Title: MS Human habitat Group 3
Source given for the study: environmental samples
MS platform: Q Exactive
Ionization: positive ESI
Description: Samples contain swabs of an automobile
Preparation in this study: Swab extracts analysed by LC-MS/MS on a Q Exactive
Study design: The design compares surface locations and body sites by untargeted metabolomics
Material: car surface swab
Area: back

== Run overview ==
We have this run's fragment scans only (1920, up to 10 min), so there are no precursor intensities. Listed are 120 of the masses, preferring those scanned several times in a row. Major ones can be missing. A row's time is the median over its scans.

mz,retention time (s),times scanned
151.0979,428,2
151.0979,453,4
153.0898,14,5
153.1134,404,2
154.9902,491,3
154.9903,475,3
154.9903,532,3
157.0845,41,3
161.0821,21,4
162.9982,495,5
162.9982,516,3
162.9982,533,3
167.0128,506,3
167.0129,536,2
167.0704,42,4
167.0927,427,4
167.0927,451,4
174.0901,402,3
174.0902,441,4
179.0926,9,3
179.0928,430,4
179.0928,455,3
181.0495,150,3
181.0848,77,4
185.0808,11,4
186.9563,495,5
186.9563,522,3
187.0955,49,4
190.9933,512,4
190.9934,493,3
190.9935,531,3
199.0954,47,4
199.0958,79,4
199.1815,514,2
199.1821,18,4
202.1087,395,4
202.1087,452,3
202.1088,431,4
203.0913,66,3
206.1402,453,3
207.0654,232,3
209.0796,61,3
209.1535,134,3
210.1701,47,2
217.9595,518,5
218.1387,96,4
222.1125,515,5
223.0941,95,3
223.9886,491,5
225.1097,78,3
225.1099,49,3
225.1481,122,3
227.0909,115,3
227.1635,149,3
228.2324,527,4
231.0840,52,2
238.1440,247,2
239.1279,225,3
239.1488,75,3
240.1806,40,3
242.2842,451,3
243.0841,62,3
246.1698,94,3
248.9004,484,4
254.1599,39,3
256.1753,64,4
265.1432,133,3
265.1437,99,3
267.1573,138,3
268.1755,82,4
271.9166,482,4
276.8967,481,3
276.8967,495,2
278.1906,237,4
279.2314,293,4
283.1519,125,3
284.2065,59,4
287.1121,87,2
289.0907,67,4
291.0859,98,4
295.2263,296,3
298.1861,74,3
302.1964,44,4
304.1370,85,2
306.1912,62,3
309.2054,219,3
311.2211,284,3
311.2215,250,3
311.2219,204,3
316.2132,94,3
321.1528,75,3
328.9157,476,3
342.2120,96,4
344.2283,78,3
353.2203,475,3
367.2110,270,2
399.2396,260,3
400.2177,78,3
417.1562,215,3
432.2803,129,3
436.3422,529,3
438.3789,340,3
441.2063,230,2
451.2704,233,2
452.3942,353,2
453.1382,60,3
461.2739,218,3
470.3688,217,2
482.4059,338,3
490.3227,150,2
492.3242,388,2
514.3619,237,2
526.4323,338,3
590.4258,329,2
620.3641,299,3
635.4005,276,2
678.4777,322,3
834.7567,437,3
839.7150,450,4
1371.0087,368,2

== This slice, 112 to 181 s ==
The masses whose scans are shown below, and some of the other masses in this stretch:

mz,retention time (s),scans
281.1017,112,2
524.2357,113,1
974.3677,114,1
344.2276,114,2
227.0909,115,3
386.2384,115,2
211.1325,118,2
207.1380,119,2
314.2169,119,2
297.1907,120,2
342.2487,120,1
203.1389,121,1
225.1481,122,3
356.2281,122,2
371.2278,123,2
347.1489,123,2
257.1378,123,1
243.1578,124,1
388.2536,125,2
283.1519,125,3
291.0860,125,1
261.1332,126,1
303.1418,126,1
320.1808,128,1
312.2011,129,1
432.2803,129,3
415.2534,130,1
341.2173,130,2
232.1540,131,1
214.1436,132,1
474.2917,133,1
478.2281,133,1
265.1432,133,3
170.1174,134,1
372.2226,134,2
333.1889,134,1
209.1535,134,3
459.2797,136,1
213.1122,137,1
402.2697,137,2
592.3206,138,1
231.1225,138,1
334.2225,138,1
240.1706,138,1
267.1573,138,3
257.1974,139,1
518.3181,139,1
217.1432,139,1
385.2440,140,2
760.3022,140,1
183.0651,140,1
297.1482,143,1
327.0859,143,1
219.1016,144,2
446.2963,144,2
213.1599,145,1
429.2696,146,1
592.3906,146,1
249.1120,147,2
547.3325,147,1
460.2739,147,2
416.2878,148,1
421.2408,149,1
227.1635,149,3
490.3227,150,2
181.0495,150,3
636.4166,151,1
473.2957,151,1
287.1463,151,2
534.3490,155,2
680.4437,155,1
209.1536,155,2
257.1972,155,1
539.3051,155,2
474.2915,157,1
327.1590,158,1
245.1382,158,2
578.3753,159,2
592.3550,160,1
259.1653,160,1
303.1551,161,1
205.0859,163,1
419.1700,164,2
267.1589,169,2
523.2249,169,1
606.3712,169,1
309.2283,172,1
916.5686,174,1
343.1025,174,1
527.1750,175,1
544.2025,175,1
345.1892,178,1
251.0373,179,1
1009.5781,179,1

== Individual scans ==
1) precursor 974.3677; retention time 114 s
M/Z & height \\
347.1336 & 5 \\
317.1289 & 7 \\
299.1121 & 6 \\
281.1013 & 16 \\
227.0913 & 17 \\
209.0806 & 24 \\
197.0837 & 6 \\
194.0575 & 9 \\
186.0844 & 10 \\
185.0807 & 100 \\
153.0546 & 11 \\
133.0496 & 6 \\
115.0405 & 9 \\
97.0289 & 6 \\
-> Best ion formula, uncertain: C40H64NO26+. Estimated probability 0.67.

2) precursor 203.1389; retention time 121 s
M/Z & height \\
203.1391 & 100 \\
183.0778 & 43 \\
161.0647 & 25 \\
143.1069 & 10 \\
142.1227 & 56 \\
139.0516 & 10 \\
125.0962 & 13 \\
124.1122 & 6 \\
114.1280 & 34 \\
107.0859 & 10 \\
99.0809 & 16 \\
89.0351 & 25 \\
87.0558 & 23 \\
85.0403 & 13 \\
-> The ion is C9H19N2O3+. Estimated probability 0.99.

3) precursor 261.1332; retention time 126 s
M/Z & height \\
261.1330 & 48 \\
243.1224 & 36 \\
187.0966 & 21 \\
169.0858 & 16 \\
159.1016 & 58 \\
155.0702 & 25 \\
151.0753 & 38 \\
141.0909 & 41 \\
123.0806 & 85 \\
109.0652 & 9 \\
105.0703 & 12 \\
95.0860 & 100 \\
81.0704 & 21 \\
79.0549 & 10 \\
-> Best ion formula, uncertain: C12H21O6+. Estimated probability 0.63.

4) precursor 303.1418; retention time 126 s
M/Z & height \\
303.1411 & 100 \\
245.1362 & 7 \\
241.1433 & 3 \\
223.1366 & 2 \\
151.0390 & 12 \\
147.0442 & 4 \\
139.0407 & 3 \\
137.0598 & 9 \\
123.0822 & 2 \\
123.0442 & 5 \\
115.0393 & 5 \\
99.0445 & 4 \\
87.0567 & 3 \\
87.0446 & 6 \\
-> Small ions: 123.0442 C7H7O2+, 99.0445 C5H7O2+, 87.0446 C4H7O2+. No confident formula. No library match.

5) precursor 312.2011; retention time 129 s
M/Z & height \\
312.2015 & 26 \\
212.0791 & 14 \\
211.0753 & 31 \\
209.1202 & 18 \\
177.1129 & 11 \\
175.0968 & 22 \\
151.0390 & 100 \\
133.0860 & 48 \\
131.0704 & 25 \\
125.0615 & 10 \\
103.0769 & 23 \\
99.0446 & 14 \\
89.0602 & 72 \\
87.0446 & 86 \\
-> Ion C13H30NO7+, likely [M+NH4]+ of C13H26O7; structure open. Estimated probability 0.97.
Candidates for C13H26O7 [M+NH4]+, with the chance of each:
COCCOCCOCCOCCOCCC(=O)OC (0.23)
OCCOCCOCCOCCOCCOCC1CO1 (0.04)
none of these (0.73)

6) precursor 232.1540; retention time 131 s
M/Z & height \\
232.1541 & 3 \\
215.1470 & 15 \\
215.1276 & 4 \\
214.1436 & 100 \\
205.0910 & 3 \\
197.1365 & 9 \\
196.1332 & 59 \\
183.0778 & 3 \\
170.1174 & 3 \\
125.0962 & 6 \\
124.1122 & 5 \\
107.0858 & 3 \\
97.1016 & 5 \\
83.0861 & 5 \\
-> The ion is C11H22NO4+. Estimated probability 1.00.

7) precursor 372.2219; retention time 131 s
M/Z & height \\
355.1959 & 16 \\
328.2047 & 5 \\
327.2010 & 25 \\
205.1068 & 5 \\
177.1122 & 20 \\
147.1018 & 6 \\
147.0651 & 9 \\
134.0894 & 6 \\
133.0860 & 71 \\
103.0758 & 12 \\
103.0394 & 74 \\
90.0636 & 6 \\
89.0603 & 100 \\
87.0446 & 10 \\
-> Ion C15H34NO9+, likely [M+NH4]+ of C15H30O9; structure open. Estimated probability 0.95.
Candidates for C15H30O9 [M+NH4]+, with the chance of each:
O=C(O)CCOCCOCCOCCOCCOCCOCCO (0.43)
COC(=O)COCCOCCOCCOCCOCCOCCO (0.09)
none of these (0.48)

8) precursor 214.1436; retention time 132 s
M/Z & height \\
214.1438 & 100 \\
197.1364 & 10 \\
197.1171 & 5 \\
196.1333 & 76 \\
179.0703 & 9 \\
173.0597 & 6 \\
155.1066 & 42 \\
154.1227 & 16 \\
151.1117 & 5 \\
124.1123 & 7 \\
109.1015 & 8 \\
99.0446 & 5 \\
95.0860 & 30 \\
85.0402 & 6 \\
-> The ion is C11H20NO3+. Estimated probability 1.00.

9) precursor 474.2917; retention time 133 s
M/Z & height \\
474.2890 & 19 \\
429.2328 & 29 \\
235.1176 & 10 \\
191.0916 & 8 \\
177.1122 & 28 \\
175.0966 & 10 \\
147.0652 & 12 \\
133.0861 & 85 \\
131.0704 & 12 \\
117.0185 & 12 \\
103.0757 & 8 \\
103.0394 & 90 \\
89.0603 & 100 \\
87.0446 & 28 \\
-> Ion C20H44NO11+, likely [M+NH4]+ of C20H40O11; structure open. Estimated probability 0.97.
Candidates for C20H40O11 [M+NH4]+, with the chance of each:
CCOC(=O)COCCOCCOCCOCCOCCOCCOCCOCCO (in silico) (0.19)
none of these (0.81)

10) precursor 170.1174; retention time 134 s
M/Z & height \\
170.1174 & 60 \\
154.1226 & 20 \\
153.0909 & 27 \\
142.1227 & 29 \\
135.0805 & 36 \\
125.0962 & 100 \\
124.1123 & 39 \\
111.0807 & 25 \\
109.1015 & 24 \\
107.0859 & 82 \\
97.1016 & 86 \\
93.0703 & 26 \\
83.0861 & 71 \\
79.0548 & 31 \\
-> The ion is C9H16NO2+. Estimated probability 1.00.
Candidates for C9H17NO3 [M+H-H2O]+, with the chance of each:
9-amino-9-oxononanoic acid, NC(=O)CCCCCCCC(=O)O (0.10)
none of these (0.90)

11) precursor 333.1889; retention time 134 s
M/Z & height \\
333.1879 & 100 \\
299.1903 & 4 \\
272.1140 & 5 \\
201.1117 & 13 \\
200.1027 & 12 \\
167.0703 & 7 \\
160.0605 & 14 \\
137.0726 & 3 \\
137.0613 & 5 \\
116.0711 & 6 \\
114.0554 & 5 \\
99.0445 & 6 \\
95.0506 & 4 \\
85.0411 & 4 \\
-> Small ions: 116.0711 C5H10NO2+, 114.0554 C5H8NO2+, 99.0445 C5H7O2+. No confident formula. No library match.

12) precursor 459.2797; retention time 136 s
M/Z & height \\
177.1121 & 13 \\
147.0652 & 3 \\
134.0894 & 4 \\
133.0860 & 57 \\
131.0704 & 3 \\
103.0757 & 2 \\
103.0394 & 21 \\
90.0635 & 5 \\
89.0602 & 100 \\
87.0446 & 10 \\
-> The ion is C20H43O11+. Estimated probability 0.99.

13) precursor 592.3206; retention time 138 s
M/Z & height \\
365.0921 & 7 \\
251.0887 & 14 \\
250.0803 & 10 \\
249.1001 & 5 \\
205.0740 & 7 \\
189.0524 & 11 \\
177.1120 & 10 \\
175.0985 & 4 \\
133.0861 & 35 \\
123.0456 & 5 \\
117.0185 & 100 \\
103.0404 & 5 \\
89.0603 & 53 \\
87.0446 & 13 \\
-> Ion C24H50NO15+, likely [M+NH4]+ of C24H46O15; structure open. Estimated probability 0.95.
Candidates for C24H46O15 [M+NH4]+, with the chance of each:
O=C(O)C(=O)OCCOCCOCCOCCOCCOCCOCCOCCOCCOCCOCCO (in silico) (0.19)
OCCOCCOCCOCCOCCOCCOCCOCCOCCOCCOCCOC12OC1(O)O2 (0.04)
none of these (0.77)

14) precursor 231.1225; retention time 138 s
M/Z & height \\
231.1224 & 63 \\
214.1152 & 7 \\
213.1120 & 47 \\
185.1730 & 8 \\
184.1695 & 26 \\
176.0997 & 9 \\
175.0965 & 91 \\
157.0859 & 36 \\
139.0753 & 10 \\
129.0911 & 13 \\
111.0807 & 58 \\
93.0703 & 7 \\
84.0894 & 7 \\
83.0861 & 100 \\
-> Ion C11H19O5+, likely [M+H]+ of C11H18O5; structure open. Estimated probability 0.81.
Candidates for C11H18O5 [M+H]+, with the chance of each:
8-(oxiran-2-ylmethoxy)-8-oxooctanoic acid, O=C(O)CCCCCCC(=O)OCC1CO1 (0.23)
none of these (0.77)

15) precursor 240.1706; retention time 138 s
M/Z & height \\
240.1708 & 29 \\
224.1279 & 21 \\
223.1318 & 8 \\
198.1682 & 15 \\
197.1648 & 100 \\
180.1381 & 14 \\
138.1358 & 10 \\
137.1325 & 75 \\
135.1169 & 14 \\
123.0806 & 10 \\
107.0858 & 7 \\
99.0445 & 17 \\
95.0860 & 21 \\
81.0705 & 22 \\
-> Ion C12H22N3O2+, likely [M+H]+ of C12H21N3O2; structure open. Estimated probability 0.96.
Candidates, with the chance of each:
(5-isocyanato-1,3,3-trimethylcyclohexyl)methylurea, CC1(C)CC(N=C=O)CC(C)(CNC(N)=O)C1 as [M+H]+ (0.18)
[3-(isocyanatomethyl)-3,5,5-trimethylcyclohexyl]urea, CC1(C)CC(NC(N)=O)CC(C)(CN=C=O)C1 as [M+H]+ (0.05)
Isophorone diisocyanate, CC1(C)CC(N=C=O)CC(C)(CN=C=O)C1 as [M+NH4]+ (0.04)
none of these (0.73)

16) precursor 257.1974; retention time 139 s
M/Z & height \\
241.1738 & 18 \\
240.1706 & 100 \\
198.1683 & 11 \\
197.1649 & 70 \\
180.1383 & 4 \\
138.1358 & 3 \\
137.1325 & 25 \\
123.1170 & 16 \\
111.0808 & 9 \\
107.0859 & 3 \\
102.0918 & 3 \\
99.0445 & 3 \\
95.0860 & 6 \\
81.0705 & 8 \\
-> Neutral losses: NH3 to 240.1706. Tentatively [3-[(carbamoylamino)methyl]-3,5,5-trimethylcyclohexyl]urea, CC1(C)CC(NC(N)=O)CC(C)(CNC(N)=O)C1 (C12H24N4O2, [M+H]+). Estimated probability 0.65.
Candidates for C12H24N4O2 [M+H]+, with the chance of each:
[3-[(carbamoylamino)methyl]-3,5,5-trimethylcyclohexyl]urea, CC1(C)CC(NC(N)=O)CC(C)(CNC(N)=O)C1 (0.65)
none of these (0.35)

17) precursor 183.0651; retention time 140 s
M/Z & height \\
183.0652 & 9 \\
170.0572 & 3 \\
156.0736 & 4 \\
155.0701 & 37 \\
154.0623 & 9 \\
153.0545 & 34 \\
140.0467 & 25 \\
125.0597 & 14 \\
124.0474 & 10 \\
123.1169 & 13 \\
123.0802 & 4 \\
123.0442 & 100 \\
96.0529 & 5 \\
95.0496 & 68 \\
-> Ion C9H11O4+, likely [M+H]+ of C9H10O4; structure open. Estimated probability 0.98.
Candidates for C9H10O4 [M+H]+, with the chance of each:
Syringaldehyde, COc1cc(C=O)cc(OC)c1O (0.29)
5-hydroxy-2,4-dimethoxybenzaldehyde, COc1cc(OC)c(C=O)cc1O (0.03)
4-hydroxy-2,5-dimethoxybenzaldehyde, COc1cc(C=O)c(OC)cc1O (0.03)
none of these (0.65)

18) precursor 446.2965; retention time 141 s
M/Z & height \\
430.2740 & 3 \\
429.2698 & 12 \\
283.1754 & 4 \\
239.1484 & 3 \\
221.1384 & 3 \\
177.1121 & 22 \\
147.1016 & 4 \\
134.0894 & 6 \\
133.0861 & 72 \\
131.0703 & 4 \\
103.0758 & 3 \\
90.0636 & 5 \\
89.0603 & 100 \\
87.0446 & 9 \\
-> Ion C19H44NO10+, likely [M+NH4]+ of C19H40O10; structure open. Estimated probability 0.99. Likely class: Organooxygen compounds.
Candidates for C19H40O10 [M+NH4]+, with the chance of each:
CC(O)COCCOCCOCCOCCOCCOCCOCCOCCO (0.27)
CC(CO)OCCOCCOCCOCCOCCOCCOCCOCCO (in silico) (0.09)
nonaethylene glycol monomethyl ether, COCCOCCOCCOCCOCCOCCOCCOCCOCCO (0.07)
OCCCOCCOCCOCCOCCOCCOCCOCCOCCO (in silico) (0.04)
none of these (0.53)

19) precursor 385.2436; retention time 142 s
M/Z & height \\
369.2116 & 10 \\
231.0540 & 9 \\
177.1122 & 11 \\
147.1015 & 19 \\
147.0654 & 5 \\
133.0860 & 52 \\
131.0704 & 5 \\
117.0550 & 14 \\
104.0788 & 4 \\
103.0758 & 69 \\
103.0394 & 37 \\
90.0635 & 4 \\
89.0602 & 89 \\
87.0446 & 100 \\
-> Ion C17H37O9+, likely [M+H]+ of C17H36O9; structure open. Estimated probability 0.96. Likely class: Organooxygen compounds.
Candidates for C17H36O9 [M+H]+, with the chance of each:
COCCOCCOCCOCCOCCOCCOCCOCCO (0.49)
none of these (0.51)

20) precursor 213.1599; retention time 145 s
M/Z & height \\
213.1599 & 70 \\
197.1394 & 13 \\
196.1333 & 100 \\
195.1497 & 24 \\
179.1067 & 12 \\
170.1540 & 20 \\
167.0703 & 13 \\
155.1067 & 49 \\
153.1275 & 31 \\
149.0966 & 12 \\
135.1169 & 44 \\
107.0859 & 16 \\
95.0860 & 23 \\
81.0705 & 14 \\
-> The ion is C11H21N2O2+. Estimated probability 0.93.

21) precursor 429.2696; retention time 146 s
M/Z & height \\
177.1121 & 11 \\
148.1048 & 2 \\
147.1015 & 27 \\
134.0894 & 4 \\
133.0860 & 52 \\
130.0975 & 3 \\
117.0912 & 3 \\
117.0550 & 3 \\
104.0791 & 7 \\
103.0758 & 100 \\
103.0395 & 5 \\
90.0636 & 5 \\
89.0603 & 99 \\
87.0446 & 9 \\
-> Comes out with scan 18, and together they fit one molecule, C19H40O10, as [M+NH4]+ there and [M+H]+ here. Likely nonaethylene glycol monomethyl ether, COCCOCCOCCOCCOCCOCCOCCOCCOCCO (C19H40O10, [M+H]+). Estimated probability 0.76.
Candidates for C19H40O10 [M+H]+, with the chance of each:
nonaethylene glycol monomethyl ether, COCCOCCOCCOCCOCCOCCOCCOCCOCCO (0.76)
none of these (0.24)

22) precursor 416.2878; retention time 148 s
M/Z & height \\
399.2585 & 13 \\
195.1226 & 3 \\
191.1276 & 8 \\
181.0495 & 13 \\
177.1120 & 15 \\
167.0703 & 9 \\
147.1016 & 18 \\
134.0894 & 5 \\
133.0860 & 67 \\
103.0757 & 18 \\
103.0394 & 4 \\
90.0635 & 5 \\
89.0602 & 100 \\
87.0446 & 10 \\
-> Ion C18H42NO9+, likely [M+NH4]+ of C18H38O9; structure open. Estimated probability 0.96.
Candidates for C18H38O9 [M+NH4]+, with the chance of each:
CC(O)COC(C)COCCOCCOCCOCCOCCOCCO (in silico) (0.13)
COCCOCCOCCOCCOCCOCCOCCOCCCO (0.05)
COCCOCCOCCOCCOCCOCCOCCOCCOC (0.05)
CC(CO)OCC(C)OCCOCCOCCOCCOCCOCCO (in silico) (0.03)
none of these (0.74)

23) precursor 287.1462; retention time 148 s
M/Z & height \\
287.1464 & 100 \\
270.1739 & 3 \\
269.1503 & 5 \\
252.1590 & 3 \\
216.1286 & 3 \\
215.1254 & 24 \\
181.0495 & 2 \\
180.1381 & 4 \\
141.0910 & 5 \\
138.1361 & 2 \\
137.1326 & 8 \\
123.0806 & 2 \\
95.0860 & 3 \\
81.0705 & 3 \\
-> Ion C12H24NaO6+, likely [M+Na]+ of C12H24O6; structure open. Estimated probability 0.94.

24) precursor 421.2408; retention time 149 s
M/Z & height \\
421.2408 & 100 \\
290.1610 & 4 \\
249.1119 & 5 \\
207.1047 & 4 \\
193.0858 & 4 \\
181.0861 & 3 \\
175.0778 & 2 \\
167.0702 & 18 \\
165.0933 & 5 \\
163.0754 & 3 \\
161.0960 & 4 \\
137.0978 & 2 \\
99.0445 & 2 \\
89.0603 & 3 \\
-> Ion C18H38NaO9+, likely [M+Na]+ of C18H38O9; structure open. Estimated probability 0.92. Likely class: Organooxygen compounds. This ion alone may not settle the call.

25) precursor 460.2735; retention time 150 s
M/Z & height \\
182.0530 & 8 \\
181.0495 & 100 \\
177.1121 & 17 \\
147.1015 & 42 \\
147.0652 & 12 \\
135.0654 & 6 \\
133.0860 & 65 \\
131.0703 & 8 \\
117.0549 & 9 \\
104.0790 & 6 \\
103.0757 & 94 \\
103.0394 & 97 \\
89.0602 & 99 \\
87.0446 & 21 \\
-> Ion C19H42NO11+, likely [M+NH4]+ of C19H38O11; structure open. Estimated probability 0.93. Likely class: Carboxylic acids and derivatives.
Candidates for C19H38O11 [M+NH4]+, with the chance of each:
O=C(O)CCOCCOCCOCCOCCOCCOCCOCCOCCO (0.11)
COC(=O)COCCOCCOCCOCCOCCOCCOCCOCCO (0.09)
none of these (0.80)

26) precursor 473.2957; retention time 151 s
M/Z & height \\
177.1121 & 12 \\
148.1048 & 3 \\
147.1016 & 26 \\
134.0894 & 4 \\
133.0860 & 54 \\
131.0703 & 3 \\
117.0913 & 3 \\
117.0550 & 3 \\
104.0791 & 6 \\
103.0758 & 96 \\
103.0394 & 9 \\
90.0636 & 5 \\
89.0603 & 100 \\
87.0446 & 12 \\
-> The ion is C21H45O11+. Estimated probability 1.00. Likely class: Organooxygen compounds.

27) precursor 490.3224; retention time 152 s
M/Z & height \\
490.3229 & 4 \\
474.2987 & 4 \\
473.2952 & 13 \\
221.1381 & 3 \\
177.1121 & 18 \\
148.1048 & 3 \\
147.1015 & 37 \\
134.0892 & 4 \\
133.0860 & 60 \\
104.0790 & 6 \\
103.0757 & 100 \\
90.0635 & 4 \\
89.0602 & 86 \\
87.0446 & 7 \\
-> Likely COCCOCCOCCOCCOCCOCCOCCOCCOCCOCCO (C21H44O11, [M+NH4]+). Estimated probability 0.75.
Candidates for C21H44O11 [M+NH4]+, with the chance of each:
COCCOCCOCCOCCOCCOCCOCCOCCOCCOCCO (0.75)
none of these (0.25)

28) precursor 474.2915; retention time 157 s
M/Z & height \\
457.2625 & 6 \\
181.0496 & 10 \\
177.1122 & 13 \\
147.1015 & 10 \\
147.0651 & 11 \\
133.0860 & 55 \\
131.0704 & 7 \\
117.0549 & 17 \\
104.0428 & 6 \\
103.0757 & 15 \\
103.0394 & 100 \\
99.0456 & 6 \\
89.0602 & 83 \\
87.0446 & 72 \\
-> Ion C20H44NO11+, likely [M+NH4]+ of C20H40O11; structure open. Estimated probability 0.97.
Candidates for C20H40O11 [M+NH4]+, with the chance of each:
COCCOCCOCCOCCOCCOCCOCCOCCOCC(=O)OC (0.16)
CCOC(=O)COCCOCCOCCOCCOCCOCCOCCOCCO (in silico) (0.06)
COC(=O)CCOCCOCCOCCOCCOCCOCCOCCOCCO (0.03)
none of these (0.75)

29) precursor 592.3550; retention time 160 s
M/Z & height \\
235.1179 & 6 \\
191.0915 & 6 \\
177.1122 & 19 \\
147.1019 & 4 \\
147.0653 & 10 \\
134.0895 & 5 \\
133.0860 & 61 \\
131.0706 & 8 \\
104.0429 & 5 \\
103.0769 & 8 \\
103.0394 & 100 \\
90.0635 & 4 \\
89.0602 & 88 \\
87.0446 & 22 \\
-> Ion C25H54NO14+, likely [M+NH4]+ of C25H50O14; structure open. Estimated probability 0.99.
Candidates for C25H50O14 [M+NH4]+, with the chance of each:
COC(=O)COCCOCCOCCOCCOCCOCCOCCOCCOCCOCCOCCO (0.18)
none of these (0.82)

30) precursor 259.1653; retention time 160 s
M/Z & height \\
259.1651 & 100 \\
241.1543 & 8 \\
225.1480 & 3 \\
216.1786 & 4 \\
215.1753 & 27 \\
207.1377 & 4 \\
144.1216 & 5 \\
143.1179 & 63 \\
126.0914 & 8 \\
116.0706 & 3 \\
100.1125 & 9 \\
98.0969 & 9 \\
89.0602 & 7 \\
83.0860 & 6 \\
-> The ion is C12H23N2O4+. Estimated probability 0.98.

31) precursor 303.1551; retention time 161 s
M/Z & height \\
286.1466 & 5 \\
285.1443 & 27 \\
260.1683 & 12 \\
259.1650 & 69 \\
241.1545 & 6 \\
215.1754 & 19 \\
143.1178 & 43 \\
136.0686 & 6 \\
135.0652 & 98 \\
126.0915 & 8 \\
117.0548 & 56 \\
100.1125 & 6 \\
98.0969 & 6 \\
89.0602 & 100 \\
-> The ion is C13H23N2O6+. Estimated probability 0.94.

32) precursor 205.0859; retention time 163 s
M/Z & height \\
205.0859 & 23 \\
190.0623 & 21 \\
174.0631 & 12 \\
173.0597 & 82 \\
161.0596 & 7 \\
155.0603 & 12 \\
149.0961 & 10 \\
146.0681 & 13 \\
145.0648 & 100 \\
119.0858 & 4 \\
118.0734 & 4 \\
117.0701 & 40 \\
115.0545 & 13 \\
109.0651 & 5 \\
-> The ion is C12H13O3+. Estimated probability 1.00.

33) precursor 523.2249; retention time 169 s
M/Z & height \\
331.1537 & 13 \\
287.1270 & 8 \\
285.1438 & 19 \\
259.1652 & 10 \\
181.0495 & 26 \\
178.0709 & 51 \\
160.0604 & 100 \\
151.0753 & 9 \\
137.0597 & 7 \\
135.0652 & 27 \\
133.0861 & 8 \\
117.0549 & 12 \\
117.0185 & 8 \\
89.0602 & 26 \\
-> Small ions: 117.0549 C5H9O3+, 117.0185 C4H5O4+, 89.0602 C4H9O2+. Commonly read as 89.0602 (polyethylene glycol unit), though other structures fit. No confident formula. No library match.

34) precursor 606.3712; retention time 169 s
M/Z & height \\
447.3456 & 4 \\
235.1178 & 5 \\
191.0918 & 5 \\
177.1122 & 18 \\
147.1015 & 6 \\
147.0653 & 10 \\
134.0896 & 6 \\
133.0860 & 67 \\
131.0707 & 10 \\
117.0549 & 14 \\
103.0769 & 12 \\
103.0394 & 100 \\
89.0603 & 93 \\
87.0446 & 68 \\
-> Ion C26H56NO14+, likely [M+NH4]+ of C26H52O14; structure open. Estimated probability 0.98.
Candidates for C26H52O14 [M+NH4]+, with the chance of each:
CCOC(=O)COCCOCCOCCOCCOCCOCCOCCOCCOCCOCCOCCO (in silico) (0.11)
COC(=O)CCOCCOCCOCCOCCOCCOCCOCCOCCOCCOCCOCCO (0.06)
none of these (0.83)

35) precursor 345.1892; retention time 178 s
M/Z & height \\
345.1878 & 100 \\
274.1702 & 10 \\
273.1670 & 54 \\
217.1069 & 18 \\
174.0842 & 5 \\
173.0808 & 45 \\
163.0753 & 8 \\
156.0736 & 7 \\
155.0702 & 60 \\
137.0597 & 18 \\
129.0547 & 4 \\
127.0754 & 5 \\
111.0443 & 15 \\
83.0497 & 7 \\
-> Small ions: 129.0547 C6H9O3+, 127.0754 C7H11O2+, 111.0443 C6H7O2+, 83.0497 C5H7O+. No confident formula. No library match.

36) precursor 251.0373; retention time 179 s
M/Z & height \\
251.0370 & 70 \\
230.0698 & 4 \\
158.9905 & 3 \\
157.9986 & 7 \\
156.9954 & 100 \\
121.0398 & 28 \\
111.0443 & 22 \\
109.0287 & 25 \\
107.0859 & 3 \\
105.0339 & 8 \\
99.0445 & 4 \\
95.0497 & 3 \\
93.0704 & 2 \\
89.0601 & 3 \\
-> Likely Bisphenol S, O=S(=O)(c1ccc(O)cc1)c1ccc(O)cc1 or a close isomer (C12H10O4S, [M+H]+). Estimated probability 0.79.
Candidates for C12H10O4S [M+H]+, with the chance of each:
Bisphenol S, O=S(=O)(c1ccc(O)cc1)c1ccc(O)cc1 (0.50)
none of these (0.50)

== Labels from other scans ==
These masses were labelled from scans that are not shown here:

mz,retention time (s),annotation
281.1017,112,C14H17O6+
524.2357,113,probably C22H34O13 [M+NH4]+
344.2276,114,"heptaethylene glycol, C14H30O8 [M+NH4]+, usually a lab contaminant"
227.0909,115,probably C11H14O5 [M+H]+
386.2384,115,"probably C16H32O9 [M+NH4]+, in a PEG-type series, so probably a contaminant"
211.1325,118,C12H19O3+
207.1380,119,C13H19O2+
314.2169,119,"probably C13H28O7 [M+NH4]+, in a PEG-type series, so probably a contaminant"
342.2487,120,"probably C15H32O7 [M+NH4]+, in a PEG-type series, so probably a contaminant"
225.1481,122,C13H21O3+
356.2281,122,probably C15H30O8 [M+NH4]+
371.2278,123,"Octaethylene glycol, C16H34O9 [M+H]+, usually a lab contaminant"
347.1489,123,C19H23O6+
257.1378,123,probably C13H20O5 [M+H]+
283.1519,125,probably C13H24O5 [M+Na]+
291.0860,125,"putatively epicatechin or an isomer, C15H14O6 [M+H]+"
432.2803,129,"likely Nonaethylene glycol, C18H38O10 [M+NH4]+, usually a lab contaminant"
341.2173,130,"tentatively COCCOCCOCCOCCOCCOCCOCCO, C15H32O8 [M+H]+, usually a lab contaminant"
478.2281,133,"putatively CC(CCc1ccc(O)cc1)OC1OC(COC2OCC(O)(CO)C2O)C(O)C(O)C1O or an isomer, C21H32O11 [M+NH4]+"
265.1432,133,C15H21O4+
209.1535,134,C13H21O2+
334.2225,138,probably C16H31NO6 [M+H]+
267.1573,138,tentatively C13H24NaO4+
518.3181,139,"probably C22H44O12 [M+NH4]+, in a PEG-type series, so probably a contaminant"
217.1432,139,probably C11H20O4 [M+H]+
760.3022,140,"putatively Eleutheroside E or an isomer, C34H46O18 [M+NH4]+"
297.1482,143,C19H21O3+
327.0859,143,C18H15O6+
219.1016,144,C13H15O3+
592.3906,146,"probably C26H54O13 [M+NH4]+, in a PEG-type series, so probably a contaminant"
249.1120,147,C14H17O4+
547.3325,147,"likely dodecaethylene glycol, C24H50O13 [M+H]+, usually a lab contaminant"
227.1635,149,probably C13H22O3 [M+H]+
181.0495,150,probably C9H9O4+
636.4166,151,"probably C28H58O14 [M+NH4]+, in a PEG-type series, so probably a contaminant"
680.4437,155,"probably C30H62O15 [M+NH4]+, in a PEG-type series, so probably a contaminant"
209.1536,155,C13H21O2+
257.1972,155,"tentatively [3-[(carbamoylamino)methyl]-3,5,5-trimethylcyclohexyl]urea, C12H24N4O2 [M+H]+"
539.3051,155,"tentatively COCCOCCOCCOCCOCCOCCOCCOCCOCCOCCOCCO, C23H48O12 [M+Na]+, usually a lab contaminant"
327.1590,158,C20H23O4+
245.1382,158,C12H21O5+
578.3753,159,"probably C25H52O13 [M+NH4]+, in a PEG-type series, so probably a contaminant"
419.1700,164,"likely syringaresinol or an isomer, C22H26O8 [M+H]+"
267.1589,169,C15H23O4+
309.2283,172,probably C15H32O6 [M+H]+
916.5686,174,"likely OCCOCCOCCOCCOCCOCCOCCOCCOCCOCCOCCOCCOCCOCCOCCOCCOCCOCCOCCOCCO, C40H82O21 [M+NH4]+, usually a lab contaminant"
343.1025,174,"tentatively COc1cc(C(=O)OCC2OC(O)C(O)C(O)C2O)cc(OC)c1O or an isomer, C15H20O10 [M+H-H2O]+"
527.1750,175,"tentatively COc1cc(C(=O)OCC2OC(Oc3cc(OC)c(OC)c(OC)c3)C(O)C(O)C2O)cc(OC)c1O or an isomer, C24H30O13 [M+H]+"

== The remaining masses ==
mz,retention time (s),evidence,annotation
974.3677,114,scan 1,tentatively C40H64NO26+
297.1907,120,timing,"probably [M+H]+ of the molecule that gives 314.2169 (C13H28O7), in a PEG-type series, so probably a contaminant"
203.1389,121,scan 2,C9H19N2O3+
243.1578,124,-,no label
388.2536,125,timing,"probably [M+NH4]+ of the molecule that gives 371.2278 (Octaethylene glycol), usually a lab contaminant"
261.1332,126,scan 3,tentatively C12H21O6+
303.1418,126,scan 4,no label
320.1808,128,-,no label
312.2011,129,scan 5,probably C13H26O7 [M+NH4]+
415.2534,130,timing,"probably [M+H]+ of the molecule that gives 432.2803 (likely Nonaethylene glycol), usually a lab contaminant"
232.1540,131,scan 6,C11H22NO4+
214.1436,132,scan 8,C11H20NO3+
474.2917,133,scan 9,"probably C20H40O11 [M+NH4]+, in a PEG-type series, so probably a contaminant"
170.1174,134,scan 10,C9H16NO2+
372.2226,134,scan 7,probably C15H30O9 [M+NH4]+
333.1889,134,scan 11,no label
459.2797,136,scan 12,"C20H43O11+, in a PEG-type series, so probably a contaminant"
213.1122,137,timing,probably [M+H-H2O]+ of the molecule that gives 231.1225 (C11H18O5)
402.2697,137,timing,"probably [M+NH4]+ of the molecule that gives 385.2440 (C17H36O9), in a PEG-type series, so probably a contaminant"
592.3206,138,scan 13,probably C24H46O15 [M+NH4]+
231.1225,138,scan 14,probably C11H18O5 [M+H]+
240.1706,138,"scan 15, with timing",probably [M+H-NH3]+ of the molecule that gives 257.1974 (C12H24N4O2)
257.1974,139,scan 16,"tentatively [3-[(carbamoylamino)methyl]-3,5,5-trimethylcyclohexyl]urea, C12H24N4O2 [M+H]+"
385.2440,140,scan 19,"probably C17H36O9 [M+H]+, in a PEG-type series, so probably a contaminant"
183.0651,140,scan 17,probably C9H10O4 [M+H]+
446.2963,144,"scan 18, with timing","probably [M+NH4]+ of the molecule that gives 429.2696 (likely nonaethylene glycol monomethyl ether), usually a lab contaminant"
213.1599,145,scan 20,C11H21N2O2+
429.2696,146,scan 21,"likely nonaethylene glycol monomethyl ether, C19H40O10 [M+H]+, usually a lab contaminant"
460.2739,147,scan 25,probably C19H38O11 [M+NH4]+
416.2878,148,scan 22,probably C18H38O9 [M+NH4]+
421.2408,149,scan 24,probably C18H38O9 [M+Na]+
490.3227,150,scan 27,"likely COCCOCCOCCOCCOCCOCCOCCOCCOCCOCCO, C21H44O11 [M+NH4]+, usually a lab contaminant"
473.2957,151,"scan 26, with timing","probably [M+H]+ of the molecule that gives 490.3227 (likely COCCOCCOCCOCCOCCOCCOCCOCCOCCOCCO), usually a lab contaminant"
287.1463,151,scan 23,probably C12H24O6 [M+Na]+
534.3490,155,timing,"probably [M+NH4]+ of the molecule that gives 539.3051 (tentatively COCCOCCOCCOCCOCCOCCOCCOCCOCCOCCOCCO), usually a lab contaminant"
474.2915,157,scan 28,"probably C20H40O11 [M+NH4]+, in a PEG-type series, so probably a contaminant"
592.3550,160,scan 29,probably C25H50O14 [M+NH4]+
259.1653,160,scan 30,C12H23N2O4+
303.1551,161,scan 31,C13H23N2O6+
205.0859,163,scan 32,C12H13O3+
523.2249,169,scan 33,no label
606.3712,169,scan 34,probably C26H52O14 [M+NH4]+
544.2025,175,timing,probably [M+NH4]+ of the molecule that gives 527.1750 (C24H30O13)
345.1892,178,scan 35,no label
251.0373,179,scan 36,"likely Bisphenol S or an isomer, C12H10O4S [M+H]+, usually a lab contaminant"
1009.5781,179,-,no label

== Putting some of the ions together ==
- At 119 s, 2 masses probably come from one molecule, C13H28O7, in a PEG-type series, so probably a contaminant: 314.2169 [M+NH4]+ and 297.1907 [M+H]+.
- At 123 s, 2 masses probably come from one molecule, Octaethylene glycol (C16H34O9), usually a lab contaminant: 371.2278 [M+H]+ and 388.2536 [M+NH4]+.
- At 129 s, 2 masses probably come from one molecule, likely Nonaethylene glycol (C18H38O10), usually a lab contaminant: 432.2803 [M+NH4]+ and 415.2534 [M+H]+.
- At 138 s, 2 masses probably come from one molecule, C11H18O5: 231.1225 [M+H]+ and 213.1122 [M+H-H2O]+.
- At 139 s, 2 masses probably come from one molecule, tentatively [3-[(carbamoylamino)methyl]-3,5,5-trimethylcyclohexyl]urea (C12H24N4O2): 257.1974 [M+H]+ and 240.1706 [M+H-NH3]+.
- At 140 s, 2 masses probably come from one molecule, C17H36O9, in a PEG-type series, so probably a contaminant: 385.2440 [M+H]+ and 402.2697 [M+NH4]+.
- At 146 s, 2 masses probably come from one molecule, likely nonaethylene glycol monomethyl ether (C19H40O10), usually a lab contaminant: 429.2696 [M+H]+ and 446.2963 [M+NH4]+.
- At 150 s, 2 masses probably come from one molecule, likely COCCOCCOCCOCCOCCOCCOCCOCCOCCOCCO (C21H44O11), usually a lab contaminant: 490.3227 [M+NH4]+ and 473.2957 [M+H]+.
- At 155 s, 2 masses probably come from one molecule, tentatively COCCOCCOCCOCCOCCOCCOCCOCCOCCOCCOCCO (C23H48O12), usually a lab contaminant: 539.3051 [M+Na]+ and 534.3490 [M+NH4]+.
- At 175 s, 2 masses probably come from one molecule, tentatively COc1cc(C(=O)OCC2OC(Oc3cc(OC)c(OC)c(OC)c3)C(O)C(O)C2O)cc(OC)c1O or an isomer (C24H30O13): 527.1750 [M+H]+ and 544.2025 [M+NH4]+.